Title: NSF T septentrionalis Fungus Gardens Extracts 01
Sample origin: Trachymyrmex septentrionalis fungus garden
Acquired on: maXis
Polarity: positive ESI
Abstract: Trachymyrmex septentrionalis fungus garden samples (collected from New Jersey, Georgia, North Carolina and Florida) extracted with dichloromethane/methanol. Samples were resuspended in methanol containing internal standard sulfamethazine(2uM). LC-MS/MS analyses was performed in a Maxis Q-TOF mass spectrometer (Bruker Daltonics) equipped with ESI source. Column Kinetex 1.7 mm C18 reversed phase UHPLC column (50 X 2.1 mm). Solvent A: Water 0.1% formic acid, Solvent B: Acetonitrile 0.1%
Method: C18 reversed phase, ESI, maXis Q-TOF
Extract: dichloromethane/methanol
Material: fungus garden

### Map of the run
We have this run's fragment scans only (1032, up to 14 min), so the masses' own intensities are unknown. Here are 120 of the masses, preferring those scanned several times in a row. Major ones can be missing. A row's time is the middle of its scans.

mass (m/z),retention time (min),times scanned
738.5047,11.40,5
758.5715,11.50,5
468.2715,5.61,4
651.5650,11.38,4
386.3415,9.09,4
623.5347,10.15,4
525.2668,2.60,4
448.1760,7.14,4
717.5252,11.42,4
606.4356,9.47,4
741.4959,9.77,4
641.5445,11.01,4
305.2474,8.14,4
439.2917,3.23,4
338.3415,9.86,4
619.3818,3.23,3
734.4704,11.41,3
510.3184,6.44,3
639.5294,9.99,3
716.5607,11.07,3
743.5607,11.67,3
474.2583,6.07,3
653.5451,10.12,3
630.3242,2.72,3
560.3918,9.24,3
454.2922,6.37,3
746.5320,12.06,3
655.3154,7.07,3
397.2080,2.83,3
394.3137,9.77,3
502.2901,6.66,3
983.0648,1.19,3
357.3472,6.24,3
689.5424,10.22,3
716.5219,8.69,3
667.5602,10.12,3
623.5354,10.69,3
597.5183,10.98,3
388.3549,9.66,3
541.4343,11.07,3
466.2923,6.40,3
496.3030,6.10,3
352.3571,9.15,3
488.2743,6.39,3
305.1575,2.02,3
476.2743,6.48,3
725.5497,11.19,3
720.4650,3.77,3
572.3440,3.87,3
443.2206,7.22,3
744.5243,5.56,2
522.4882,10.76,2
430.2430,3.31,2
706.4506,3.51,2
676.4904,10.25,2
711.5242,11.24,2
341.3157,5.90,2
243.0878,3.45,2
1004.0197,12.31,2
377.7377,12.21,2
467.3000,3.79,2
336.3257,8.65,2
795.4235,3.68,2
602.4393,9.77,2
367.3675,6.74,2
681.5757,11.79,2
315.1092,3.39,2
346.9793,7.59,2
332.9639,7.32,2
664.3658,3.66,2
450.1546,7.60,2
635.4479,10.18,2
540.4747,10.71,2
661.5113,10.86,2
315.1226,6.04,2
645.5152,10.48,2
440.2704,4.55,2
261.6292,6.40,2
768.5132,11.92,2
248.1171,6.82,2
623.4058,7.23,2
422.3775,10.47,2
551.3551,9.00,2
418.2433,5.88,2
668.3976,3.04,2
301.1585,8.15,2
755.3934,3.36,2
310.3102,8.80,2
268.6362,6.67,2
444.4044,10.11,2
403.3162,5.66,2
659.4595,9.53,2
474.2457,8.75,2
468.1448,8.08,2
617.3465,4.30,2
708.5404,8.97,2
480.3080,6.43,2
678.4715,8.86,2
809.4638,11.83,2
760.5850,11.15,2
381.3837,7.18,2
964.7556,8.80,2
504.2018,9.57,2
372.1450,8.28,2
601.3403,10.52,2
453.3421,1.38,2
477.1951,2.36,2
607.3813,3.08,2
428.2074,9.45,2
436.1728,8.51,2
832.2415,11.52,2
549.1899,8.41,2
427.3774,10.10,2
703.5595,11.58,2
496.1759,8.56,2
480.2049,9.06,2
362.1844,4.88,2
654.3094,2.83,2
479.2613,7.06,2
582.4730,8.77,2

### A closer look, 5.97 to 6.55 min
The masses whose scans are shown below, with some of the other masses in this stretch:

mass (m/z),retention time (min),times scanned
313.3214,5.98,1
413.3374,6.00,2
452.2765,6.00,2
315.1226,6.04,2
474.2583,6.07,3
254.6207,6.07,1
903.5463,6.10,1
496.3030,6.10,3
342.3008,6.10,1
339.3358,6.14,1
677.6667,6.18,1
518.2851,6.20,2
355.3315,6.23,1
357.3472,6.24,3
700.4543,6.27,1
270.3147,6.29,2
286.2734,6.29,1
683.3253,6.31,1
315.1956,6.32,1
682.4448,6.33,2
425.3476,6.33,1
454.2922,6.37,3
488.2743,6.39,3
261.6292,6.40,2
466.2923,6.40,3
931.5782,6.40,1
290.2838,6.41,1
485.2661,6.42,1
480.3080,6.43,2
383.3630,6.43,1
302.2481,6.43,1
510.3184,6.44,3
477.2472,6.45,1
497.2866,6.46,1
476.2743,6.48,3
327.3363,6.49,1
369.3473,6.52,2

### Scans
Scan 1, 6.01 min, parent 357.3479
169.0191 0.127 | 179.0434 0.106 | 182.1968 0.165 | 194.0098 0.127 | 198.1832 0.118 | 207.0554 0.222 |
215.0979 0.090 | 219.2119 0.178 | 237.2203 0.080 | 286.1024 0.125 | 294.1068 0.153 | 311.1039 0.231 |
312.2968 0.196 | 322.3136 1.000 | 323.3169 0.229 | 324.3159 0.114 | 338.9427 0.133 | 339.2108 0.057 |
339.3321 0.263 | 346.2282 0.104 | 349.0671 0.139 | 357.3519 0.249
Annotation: Tentative composition C21H45N2O2+. This scan alone may not settle the call. Some main peaks are unassigned, so the spectrum may be mixed.

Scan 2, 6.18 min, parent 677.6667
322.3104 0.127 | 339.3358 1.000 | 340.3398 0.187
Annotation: A weak lead: FA 18:1 amide of 1,3-diaminopropane, C21H42N2O, [2M+H]+. This ion alone may not settle the call.
Annotated peaks: m/z 322.3104 C21H40NO+ | m/z 339.3358 C21H43N2O+

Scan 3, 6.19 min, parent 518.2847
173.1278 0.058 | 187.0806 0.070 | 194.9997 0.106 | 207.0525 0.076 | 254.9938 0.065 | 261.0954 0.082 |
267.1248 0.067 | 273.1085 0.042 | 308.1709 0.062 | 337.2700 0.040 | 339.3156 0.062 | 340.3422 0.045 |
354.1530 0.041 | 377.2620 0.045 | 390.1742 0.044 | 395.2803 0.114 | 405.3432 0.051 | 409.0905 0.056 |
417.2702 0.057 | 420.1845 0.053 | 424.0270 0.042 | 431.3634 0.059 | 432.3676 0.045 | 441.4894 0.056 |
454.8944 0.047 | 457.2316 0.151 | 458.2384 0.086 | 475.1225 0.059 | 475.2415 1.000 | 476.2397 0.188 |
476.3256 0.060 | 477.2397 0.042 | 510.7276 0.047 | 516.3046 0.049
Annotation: A weak lead: PE 18:0, C23H46NO8P, [M+Na]+.
Annotated peaks: m/z 337.2700 C19H38NaO3+ | m/z 457.2316 C21H39NaO7P+ | m/z 475.2415 C21H41NaO8P+ | m/z 476.2397 C20H40NNaO8P+

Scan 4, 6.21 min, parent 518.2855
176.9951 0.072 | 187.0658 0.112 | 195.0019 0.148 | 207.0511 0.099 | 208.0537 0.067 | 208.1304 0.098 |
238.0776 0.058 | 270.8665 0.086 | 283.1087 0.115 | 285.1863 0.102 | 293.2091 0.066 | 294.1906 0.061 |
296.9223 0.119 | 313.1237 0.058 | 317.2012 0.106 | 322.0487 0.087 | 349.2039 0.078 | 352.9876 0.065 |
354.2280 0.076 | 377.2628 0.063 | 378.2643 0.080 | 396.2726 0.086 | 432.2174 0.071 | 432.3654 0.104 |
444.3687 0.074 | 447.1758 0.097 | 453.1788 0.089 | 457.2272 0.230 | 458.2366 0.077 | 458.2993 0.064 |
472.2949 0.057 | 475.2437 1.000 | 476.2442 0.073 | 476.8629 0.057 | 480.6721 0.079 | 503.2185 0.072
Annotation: Likely formula C23H46NO8P ([M+Na]+, ion C23H46NNaO8P+). Class: Glycerophospholipids.
Annotated peaks: m/z 195.0019 C3H9NaO6P+ | m/z 208.1304 C10H19NNaO2+ | m/z 293.2091 C16H30NaO3+ | m/z 354.2280 C19H32NO5+ | m/z 378.2643 C22H36NO4+ | m/z 475.2437 C21H41NaO8P+

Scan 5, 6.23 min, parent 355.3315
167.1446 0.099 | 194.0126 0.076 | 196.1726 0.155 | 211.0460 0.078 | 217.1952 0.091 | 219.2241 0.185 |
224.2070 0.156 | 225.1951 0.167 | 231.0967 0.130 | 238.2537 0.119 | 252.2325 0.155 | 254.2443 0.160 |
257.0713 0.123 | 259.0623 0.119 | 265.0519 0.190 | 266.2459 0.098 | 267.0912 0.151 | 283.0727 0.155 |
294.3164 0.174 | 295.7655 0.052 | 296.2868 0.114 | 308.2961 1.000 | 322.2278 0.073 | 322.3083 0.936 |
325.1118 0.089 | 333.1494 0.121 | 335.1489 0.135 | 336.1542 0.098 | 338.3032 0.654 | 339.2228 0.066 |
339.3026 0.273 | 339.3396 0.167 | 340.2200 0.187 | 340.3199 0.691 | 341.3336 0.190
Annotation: The ion is C21H43N2O2+.

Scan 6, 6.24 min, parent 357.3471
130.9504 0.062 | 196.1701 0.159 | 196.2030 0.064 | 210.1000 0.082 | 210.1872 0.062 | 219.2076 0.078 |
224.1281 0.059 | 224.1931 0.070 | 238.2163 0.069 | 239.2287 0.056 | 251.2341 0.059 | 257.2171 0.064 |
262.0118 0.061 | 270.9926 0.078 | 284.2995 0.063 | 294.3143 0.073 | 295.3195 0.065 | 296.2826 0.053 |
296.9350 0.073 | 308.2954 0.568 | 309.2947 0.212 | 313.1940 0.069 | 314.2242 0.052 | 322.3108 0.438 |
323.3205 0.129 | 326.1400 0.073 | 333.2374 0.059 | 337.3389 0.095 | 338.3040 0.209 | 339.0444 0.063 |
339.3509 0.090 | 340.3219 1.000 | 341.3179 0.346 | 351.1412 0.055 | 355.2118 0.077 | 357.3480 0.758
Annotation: The ion is C21H45N2O2+.
Annotated peaks: m/z 196.1701 C12H22NO+ | m/z 294.3143 C20H40N+ | m/z 308.2954 C20H38NO+ | m/z 322.3108 C21H40NO+ | m/z 340.3219 C21H42NO2+ | m/z 357.3480 C21H45N2O2+ precursor

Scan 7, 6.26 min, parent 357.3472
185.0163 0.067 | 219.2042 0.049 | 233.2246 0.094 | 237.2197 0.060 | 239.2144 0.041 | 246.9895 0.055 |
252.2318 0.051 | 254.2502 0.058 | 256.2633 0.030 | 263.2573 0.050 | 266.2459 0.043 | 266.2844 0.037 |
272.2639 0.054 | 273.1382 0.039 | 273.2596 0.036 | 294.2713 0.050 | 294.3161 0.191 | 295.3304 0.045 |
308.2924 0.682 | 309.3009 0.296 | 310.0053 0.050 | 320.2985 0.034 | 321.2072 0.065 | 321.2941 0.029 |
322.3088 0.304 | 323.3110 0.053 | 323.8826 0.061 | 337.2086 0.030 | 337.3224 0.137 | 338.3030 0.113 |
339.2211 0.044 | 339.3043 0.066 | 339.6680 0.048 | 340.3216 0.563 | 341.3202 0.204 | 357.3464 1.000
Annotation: Tentative composition C21H45N2O2+.
Annotated peaks: m/z 256.2633 C16H34NO+ | m/z 266.2844 C18H36N+ | m/z 294.3161 C20H40N+ | m/z 322.3088 C21H40NO+ | m/z 340.3216 C21H42NO2+ | m/z 357.3464 C21H45N2O2+ precursor

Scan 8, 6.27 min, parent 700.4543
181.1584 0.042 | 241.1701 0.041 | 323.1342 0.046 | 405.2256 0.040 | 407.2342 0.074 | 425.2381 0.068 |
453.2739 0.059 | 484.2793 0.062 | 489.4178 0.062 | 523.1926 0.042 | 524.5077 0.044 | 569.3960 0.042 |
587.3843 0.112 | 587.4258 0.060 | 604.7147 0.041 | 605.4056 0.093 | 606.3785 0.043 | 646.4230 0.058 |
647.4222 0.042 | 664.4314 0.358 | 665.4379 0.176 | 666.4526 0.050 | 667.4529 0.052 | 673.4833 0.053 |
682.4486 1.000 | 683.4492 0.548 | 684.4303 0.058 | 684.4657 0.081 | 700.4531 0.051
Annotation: Tentative composition C37H67NO9P+. This ion alone may not settle the call.
Annotated peaks: m/z 181.1584 C12H21O+ | m/z 407.2342 C23H36O4P+ | m/z 453.2739 C25H42O5P+ | m/z 569.3960 C32H58O6P+ | m/z 587.3843 C35H56O5P+ | m/z 606.3785 C30H57NO9P+ | m/z 646.4230 C37H61NO6P+ | m/z 664.4314 C37H63NO7P+ | m/z 665.4379 C37H64NO7P+• | m/z 683.4492 C37H66NO8P+• | m/z 700.4531 C37H67NO9P+ precursor

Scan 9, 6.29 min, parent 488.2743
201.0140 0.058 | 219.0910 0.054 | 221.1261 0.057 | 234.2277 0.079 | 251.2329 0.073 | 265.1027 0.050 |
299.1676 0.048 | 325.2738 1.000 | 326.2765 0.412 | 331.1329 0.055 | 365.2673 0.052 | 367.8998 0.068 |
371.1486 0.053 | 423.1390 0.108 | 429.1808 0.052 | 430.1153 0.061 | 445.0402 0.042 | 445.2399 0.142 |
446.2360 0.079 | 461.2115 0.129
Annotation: Likely the lipid LPE 17:1 (C22H44NO7P, [M+Na]+).
Annotated peaks: m/z 325.2738 C20H37O3+ | m/z 365.2673 C20H38NaO4+

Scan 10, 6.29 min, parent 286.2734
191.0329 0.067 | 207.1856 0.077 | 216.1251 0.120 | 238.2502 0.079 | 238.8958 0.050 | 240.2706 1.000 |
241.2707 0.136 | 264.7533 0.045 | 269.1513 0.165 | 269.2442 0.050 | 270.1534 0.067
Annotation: Tentative composition C17H36NO2+.

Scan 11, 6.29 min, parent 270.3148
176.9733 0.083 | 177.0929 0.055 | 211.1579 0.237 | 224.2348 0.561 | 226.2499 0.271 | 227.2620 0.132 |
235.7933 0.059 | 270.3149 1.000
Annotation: Tentative composition C18H40N+.

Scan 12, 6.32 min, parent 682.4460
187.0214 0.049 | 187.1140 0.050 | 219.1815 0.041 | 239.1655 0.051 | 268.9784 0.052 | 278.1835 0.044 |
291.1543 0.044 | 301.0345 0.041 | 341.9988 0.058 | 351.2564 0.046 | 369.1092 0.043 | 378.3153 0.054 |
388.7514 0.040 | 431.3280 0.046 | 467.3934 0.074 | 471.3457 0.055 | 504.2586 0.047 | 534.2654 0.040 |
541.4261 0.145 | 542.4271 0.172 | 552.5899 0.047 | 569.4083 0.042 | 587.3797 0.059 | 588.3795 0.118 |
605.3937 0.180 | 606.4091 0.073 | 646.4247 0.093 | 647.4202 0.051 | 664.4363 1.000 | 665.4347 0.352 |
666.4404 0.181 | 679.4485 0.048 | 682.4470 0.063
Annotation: Neutral losses: H2O to 664.4363, C2H8NO4P to 541.4261.

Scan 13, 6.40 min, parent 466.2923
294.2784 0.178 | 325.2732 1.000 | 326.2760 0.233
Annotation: Comes out with scan 9, and together they fit one molecule, C22H44NO7P, as [M+Na]+ there and [M+H]+ here. Lipid: LPE 17:1 (C22H44NO7P, [M+H]+).
Annotated peaks: m/z 294.2784 C19H36NO+ | m/z 325.2732 C20H37O3+

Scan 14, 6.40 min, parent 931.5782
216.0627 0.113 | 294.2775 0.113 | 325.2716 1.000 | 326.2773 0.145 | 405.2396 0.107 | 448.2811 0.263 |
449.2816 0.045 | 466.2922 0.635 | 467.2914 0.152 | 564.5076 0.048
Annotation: Comes out with scan 9, and the two masses fit one molecule, C22H44NO7P, as [M+Na]+ there and [2M+H]+ here. So this ion is probably C44H89N2O14P2+.
Annotated peaks: m/z 216.0627 C5H15NO6P+ | m/z 294.2775 C19H36NO+ | m/z 448.2811 C22H43NO6P+ | m/z 466.2922 C22H45NO7P+

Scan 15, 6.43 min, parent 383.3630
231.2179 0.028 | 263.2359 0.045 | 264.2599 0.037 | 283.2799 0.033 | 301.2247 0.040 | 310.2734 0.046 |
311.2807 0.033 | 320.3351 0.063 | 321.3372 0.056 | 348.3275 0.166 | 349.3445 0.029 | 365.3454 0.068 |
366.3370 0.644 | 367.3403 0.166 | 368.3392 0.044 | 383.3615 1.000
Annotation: Likely formula C23H46N2O2 ([M+H]+, ion C23H47N2O2+).
Annotated peaks: m/z 310.2734 C19H36NO2+ | m/z 348.3275 C23H42NO+ | m/z 366.3370 C23H44NO2+

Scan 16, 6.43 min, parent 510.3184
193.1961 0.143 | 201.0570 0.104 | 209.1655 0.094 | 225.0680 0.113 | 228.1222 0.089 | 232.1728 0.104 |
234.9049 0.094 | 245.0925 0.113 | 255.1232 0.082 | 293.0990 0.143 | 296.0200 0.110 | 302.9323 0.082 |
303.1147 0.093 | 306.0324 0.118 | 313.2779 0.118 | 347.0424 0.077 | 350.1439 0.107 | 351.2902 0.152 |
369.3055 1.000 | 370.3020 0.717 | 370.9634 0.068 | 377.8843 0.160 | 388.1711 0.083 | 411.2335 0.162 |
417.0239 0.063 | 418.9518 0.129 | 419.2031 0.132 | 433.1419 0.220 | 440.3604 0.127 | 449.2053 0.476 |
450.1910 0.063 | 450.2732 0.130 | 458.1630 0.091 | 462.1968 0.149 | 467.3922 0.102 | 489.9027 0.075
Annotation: The ion is C24H49NO8P+.

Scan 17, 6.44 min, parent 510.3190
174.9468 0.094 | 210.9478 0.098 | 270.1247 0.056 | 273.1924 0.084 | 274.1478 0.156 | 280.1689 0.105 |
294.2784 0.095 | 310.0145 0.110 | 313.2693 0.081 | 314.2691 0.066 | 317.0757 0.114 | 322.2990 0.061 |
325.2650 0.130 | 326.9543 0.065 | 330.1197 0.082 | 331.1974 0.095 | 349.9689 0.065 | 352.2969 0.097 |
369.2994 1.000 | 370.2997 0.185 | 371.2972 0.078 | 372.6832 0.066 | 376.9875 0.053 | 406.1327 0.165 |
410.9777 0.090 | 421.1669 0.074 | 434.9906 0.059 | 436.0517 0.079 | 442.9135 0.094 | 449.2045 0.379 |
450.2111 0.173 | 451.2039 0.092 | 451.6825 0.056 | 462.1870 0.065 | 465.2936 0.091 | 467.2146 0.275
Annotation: A weak lead: PE 19:0, C24H48NO8P, [M+H]+.
Annotated peaks: m/z 270.1247 C13H21NO3P+ | m/z 280.1689 C19H22NO+ | m/z 294.2784 C19H36NO+ | m/z 314.2691 C18H36NO3+ | m/z 352.2969 C18H43NO3P+ | m/z 369.2994 C22H41O4+

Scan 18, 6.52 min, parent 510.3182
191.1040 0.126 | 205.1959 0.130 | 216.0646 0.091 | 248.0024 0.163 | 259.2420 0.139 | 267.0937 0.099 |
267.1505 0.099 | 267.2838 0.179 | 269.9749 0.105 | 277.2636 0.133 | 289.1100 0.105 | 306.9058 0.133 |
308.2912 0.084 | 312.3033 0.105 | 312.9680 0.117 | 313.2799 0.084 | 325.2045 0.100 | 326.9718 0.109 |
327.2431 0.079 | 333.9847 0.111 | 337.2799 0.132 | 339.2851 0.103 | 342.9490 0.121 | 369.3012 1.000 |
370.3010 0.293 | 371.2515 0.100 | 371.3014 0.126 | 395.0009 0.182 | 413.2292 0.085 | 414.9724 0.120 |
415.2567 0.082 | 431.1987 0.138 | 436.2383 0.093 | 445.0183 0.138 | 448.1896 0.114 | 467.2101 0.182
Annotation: The ion is C24H49NO8P+.

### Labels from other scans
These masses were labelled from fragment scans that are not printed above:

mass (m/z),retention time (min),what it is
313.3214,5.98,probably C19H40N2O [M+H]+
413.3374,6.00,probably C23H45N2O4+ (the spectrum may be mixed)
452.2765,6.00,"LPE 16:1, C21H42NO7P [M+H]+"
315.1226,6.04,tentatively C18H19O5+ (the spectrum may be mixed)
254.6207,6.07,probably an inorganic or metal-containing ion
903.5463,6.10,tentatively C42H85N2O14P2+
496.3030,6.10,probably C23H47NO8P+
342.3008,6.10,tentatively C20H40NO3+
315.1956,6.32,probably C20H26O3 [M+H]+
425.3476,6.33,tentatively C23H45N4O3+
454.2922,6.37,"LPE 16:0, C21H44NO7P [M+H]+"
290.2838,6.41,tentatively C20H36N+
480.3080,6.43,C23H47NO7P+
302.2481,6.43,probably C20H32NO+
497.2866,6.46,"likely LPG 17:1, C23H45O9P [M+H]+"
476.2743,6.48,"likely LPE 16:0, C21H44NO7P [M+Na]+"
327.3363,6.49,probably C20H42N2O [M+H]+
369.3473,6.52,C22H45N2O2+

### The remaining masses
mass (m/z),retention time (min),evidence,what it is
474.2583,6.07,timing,probably [M+Na]+ of the molecule that gives 452.2765 (LPE 16:1)
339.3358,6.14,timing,"probably [M+H]+ of the molecule that gives 677.6667 (tentatively FA 18:1 amide of 1,3-diaminopropane)"
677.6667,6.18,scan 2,"tentatively FA 18:1 amide of 1,3-diaminopropane, C21H42N2O [2M+H]+"
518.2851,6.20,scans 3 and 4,"tentatively PE 18:0, C23H46NO8P [M+Na]+"
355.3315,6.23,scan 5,probably C21H43N2O2+
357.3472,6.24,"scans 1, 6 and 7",tentatively C21H45N2O2+ (the spectrum may be mixed)
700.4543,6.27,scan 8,tentatively C37H67NO9P+
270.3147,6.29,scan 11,tentatively C18H40N+
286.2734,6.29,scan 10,tentatively C17H36NO2+
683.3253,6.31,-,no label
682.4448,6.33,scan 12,no label
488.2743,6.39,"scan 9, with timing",probably [M+Na]+ of the molecule that gives 466.2923 (LPE 17:1)
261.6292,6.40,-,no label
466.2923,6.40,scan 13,"LPE 17:1, C22H44NO7P [M+H]+"
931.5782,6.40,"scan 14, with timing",probably [2M+H]+ of the molecule that gives 466.2923 (LPE 17:1)
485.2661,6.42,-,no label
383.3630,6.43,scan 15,probably C23H46N2O2 [M+H]+
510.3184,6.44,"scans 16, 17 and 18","tentatively PE 19:0, C24H48NO8P [M+H]+"
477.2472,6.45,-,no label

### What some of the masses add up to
- At 6.00 min, 2 masses probably come from one molecule, LPE 16:1 (C21H42NO7P): 452.2765 [M+H]+ and 474.2583 [M+Na]+.
- At 6.18 min, 2 masses probably come from one molecule, tentatively FA 18:1 amide of 1,3-diaminopropane (C21H42N2O): 677.6667 [2M+H]+ and 339.3358 [M+H]+.
- At 6.40 min, 3 masses probably come from one molecule, LPE 17:1 (C22H44NO7P): 466.2923 [M+H]+, 488.2743 [M+Na]+ and 931.5782 [2M+H]+.